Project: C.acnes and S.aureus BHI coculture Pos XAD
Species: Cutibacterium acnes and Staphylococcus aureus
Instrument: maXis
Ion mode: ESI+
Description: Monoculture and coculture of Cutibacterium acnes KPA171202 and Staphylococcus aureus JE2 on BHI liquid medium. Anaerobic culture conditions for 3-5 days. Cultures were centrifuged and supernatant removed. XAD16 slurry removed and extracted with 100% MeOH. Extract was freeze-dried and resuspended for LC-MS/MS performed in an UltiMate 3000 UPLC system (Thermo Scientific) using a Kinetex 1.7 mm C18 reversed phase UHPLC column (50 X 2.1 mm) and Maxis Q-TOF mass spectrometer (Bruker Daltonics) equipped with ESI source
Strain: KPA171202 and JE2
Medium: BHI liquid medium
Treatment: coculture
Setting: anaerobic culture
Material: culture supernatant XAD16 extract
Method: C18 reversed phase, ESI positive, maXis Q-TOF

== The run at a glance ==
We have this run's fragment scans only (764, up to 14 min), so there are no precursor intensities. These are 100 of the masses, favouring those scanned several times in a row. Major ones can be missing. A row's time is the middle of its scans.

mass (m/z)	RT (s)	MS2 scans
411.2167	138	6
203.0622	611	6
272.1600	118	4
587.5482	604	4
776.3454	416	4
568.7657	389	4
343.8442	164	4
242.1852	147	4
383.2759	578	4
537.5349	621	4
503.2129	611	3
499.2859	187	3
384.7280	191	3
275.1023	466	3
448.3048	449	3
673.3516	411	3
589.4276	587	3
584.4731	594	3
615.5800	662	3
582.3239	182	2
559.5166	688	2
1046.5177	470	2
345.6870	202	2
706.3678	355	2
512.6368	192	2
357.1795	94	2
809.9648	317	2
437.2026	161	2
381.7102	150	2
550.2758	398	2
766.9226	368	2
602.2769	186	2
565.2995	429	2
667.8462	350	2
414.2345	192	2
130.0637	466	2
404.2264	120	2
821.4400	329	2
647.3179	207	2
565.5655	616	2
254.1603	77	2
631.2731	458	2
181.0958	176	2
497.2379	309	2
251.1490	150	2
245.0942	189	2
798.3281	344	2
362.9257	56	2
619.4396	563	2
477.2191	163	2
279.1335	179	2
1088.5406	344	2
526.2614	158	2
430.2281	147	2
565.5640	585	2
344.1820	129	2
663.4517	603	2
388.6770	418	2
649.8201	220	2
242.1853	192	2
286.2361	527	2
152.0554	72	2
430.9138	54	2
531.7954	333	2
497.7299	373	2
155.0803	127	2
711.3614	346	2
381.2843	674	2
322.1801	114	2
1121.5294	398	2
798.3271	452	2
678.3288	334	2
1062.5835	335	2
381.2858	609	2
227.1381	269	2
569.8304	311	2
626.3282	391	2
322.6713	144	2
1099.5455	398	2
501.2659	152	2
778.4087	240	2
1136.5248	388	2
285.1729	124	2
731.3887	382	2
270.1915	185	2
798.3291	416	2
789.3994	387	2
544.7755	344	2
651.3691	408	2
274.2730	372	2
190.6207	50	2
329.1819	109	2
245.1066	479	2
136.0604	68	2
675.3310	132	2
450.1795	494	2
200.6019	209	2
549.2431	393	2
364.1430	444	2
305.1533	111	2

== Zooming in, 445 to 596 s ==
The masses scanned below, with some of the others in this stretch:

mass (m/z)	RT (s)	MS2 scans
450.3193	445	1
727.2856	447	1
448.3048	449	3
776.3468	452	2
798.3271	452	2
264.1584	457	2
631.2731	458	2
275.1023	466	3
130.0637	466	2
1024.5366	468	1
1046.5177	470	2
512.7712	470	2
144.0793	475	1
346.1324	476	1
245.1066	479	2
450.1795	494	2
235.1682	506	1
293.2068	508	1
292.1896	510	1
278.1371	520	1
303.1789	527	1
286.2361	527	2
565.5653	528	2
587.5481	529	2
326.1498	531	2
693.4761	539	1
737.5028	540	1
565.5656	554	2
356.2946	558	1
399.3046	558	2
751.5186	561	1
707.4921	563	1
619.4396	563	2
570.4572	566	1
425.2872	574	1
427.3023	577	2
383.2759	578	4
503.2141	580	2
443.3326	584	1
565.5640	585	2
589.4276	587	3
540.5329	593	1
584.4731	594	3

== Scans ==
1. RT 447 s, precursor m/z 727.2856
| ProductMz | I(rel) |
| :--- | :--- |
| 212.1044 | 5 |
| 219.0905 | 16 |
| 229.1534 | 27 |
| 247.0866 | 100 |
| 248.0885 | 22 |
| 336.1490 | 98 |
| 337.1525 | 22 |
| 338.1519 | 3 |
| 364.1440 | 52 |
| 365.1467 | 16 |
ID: Possibly a dimer of the ion at 364.1440. No confident formula. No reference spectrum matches.

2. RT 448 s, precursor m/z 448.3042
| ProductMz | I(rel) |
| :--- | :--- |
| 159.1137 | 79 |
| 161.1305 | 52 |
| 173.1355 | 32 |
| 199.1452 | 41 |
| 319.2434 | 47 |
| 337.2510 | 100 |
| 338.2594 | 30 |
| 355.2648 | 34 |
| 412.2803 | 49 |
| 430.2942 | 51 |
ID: Likely formula C26H41NO5 ([M+H]+, ion C26H42NO5+).

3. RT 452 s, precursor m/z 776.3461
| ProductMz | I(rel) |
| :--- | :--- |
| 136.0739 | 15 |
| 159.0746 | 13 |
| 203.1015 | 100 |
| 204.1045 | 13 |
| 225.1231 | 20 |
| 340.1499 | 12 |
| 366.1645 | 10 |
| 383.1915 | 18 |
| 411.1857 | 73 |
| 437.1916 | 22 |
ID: Likely formula C35H49N7O13 ([M+H]+, ion C35H50N7O13+). Confidence 0.88. Class: Polypeptides.
Assigned peaks: 225.1231 = C14H15N3+•; 159.0746 = C6H11N2O3+; 136.0739 = C8H10NO+

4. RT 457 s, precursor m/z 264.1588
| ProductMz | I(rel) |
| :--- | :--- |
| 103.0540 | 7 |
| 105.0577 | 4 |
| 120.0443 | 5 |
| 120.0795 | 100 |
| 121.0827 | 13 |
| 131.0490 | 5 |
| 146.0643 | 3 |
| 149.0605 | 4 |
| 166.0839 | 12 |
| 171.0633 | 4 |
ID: [M+H]+ of C15H21NO3; a weak lead is 2-(4-methylpentanoylamino)-3-phenylpropanoic acid, CC(C)CCC(=O)NC(Cc1ccccc1)C(=O)O or something close to it. Confidence 0.53. Class: Carboxylic acids and derivatives.
Assigned peaks: 166.0839 = C9H12NO2+; 131.0490 = C9H7O+; 120.0795 = C8H10N+; 120.0443 = C7H6NO+; 103.0540 = C8H7+

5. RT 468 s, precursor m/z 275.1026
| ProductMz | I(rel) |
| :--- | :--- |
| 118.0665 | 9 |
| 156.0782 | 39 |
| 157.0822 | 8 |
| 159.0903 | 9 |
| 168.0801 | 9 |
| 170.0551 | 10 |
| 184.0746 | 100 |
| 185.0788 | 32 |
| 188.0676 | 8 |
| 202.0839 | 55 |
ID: Small ions: 159.0903 C10H11N2+. No confident formula. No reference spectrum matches.

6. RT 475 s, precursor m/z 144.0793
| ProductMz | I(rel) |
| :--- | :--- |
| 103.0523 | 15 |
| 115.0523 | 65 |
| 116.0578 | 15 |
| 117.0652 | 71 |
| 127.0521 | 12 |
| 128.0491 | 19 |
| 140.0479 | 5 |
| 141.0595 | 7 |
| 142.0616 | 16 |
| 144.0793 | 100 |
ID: Ion formula C10H10N+; adduct and structure open. Confidence 0.98.
Assigned peaks: 144.0793 = C10H10N+ precursor; 128.0491 = C9H6N+; 127.0521 = C10H7+; 115.0523 = C9H7+; 103.0523 = C8H7+

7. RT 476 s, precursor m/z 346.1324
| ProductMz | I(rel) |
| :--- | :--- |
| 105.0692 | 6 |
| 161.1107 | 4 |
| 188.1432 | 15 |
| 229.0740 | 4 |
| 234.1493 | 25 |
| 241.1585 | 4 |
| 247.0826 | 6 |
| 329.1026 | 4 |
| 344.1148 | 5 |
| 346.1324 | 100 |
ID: Losses from the precursor: NH3 to 329.1026. Small ions: 105.0692 C8H9+. No confident formula. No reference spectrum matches.

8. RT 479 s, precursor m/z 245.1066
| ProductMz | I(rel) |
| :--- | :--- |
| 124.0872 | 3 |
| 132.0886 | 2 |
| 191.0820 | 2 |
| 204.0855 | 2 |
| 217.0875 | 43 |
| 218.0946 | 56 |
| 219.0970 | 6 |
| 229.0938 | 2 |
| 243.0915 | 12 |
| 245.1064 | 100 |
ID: Likely formula C17H12N2 ([M+H]+, ion C17H13N2+). A better scan would help confirm this. Confidence 0.70.
Assigned peaks: 245.1064 = C17H13N2+ precursor; 218.0946 = C16H12N+; 217.0875 = C16H11N+•

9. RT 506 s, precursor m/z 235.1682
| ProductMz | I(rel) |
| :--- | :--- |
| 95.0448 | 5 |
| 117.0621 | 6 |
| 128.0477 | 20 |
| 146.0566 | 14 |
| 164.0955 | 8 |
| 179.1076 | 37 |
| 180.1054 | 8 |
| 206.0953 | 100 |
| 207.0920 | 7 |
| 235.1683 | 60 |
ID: Ion formula C15H23O2+; adduct and structure open. A better scan would help confirm this.

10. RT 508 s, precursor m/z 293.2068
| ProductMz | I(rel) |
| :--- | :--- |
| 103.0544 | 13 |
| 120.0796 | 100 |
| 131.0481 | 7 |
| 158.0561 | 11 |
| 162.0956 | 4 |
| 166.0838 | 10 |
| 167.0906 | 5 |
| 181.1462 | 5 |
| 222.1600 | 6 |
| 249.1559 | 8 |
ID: Ranked ion formulas (unconfirmed): C13H29N2O5+ 0.29. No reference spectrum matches.

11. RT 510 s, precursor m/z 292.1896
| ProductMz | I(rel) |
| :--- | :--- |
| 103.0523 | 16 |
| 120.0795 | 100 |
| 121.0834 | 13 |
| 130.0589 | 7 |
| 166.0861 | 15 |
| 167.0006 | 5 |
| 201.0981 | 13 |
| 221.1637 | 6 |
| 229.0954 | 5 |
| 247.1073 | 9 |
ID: Likely formula C17H25NO3 ([M+H]+, ion C17H26NO3+). Confidence 0.92. Class: Carboxylic acids and derivatives. A better scan would help confirm this.
Assigned peaks: 120.0795 = C8H10N+

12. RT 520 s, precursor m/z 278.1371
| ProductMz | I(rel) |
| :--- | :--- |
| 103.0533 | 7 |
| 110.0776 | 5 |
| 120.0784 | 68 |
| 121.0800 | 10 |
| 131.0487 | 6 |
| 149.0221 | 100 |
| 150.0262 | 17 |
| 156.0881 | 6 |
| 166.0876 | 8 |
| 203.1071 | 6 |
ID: Ion formula probably C15H20NO4+. Confidence 0.81. Class: Carboxylic acids and derivatives. A better scan would help confirm this.
Assigned peaks: 149.0221 = C8H5O3+; 131.0487 = C9H7O+; 103.0533 = C8H7+

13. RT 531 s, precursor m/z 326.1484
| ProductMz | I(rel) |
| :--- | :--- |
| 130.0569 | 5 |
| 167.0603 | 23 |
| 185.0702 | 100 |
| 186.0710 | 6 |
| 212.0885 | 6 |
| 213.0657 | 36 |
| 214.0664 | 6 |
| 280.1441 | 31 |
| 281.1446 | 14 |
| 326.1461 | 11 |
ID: Ion formula C18H20N3O3+; adduct and structure open. A better scan would help confirm this.

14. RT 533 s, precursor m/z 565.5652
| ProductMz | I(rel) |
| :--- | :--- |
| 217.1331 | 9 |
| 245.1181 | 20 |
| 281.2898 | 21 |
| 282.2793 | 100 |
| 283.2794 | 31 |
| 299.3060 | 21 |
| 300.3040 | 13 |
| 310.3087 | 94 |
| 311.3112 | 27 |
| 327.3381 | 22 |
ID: Ion formula probably C36H73N2O2+. A better scan would help confirm this.

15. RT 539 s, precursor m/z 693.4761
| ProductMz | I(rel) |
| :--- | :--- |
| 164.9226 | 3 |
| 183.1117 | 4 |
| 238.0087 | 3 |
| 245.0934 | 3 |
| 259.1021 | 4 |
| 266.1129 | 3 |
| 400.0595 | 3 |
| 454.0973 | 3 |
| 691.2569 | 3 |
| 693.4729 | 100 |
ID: Ion formula probably C34H70NaO12+. This ion alone may not settle the call.

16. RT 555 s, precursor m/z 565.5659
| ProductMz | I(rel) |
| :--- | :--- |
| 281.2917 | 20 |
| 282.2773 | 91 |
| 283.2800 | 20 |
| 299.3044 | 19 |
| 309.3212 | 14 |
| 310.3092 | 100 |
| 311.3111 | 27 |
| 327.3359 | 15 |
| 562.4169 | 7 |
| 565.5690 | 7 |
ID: [M+H]+ of C36H72N2O2; probably N-[2-(hexadecanoylamino)ethyl]octadecanamide, CCCCCCCCCCCCCCCCCC(=O)NCCNC(=O)CCCCCCCCCCCCCCC or a near isomer. Confidence 0.72.
Assigned peaks: 327.3359 = C20H43N2O+; 310.3092 = C20H40NO+; 299.3044 = C18H39N2O+; 282.2773 = C18H36NO+; 281.2917 = C18H37N2+

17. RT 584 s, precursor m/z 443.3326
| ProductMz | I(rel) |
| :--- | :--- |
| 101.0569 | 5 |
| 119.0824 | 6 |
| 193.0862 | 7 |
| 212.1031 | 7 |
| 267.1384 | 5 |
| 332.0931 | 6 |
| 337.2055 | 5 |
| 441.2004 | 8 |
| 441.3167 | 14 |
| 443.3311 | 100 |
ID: Ion formula probably C23H48NaO6+. This ion alone may not settle the call.

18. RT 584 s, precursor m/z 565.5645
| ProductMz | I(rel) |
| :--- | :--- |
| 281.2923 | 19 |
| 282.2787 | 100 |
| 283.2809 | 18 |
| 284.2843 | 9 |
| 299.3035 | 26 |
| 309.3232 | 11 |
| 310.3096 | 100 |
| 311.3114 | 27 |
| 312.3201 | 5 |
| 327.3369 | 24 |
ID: Ion formula C36H73N2O2+; adduct and structure open. A better scan would help confirm this.

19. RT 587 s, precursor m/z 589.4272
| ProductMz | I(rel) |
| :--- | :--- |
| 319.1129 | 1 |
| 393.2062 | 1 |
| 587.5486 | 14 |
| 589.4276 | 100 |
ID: Ion formula probably C30H62NaO9+. This ion alone may not settle the call.

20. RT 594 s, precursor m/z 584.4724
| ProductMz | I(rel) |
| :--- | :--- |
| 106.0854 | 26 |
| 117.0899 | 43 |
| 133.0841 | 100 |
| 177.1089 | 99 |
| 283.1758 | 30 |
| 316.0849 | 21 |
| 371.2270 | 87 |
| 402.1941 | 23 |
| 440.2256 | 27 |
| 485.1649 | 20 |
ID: Ion formula probably C30H66NO9+. A better scan would help confirm this.

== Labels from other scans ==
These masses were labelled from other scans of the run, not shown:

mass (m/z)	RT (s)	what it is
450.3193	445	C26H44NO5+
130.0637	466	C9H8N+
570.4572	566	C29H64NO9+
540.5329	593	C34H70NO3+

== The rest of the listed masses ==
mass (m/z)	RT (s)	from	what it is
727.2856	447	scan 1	unlabelled
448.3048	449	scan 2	probably C26H41NO5 [M+H]+
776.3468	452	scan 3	probably C35H49N7O13 [M+H]+
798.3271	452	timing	probably [M+Na]+ of the molecule that gives 776.3468 (C35H49N7O13)
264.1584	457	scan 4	tentatively 2-(4-methylpentanoylamino)-3-phenylpropanoic acid or an isomer, C15H21NO3 [M+H]+
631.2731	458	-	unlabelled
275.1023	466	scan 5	unlabelled
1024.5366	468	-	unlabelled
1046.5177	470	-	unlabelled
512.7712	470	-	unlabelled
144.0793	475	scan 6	C10H10N+
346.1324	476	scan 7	unlabelled
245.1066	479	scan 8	probably C17H12N2 [M+H]+
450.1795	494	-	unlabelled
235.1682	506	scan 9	probably C15H23O2+
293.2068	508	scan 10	unlabelled
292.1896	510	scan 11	probably C17H25NO3 [M+H]+
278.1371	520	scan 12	tentatively C15H20NO4+
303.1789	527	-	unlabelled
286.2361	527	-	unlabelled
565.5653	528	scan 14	tentatively C36H73N2O2+
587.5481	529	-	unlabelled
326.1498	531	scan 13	probably C18H20N3O3+
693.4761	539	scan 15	tentatively C34H70NaO12+
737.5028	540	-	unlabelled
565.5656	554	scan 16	likely N-[2-(hexadecanoylamino)ethyl]octadecanamide or an isomer, C36H72N2O2 [M+H]+, usually a lab contaminant
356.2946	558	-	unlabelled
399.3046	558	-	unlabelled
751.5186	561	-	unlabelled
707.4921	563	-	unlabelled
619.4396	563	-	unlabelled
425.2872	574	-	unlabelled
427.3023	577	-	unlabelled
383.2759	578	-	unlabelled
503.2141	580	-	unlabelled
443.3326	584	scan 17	tentatively C23H48NaO6+
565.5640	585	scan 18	probably C36H73N2O2+
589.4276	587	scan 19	tentatively C30H62NaO9+
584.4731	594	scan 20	tentatively C30H66NO9+

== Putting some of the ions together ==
- At 452 s, 2 masses probably come from one molecule, C35H49N7O13: 776.3468 [M+H]+ and 798.3271 [M+Na]+.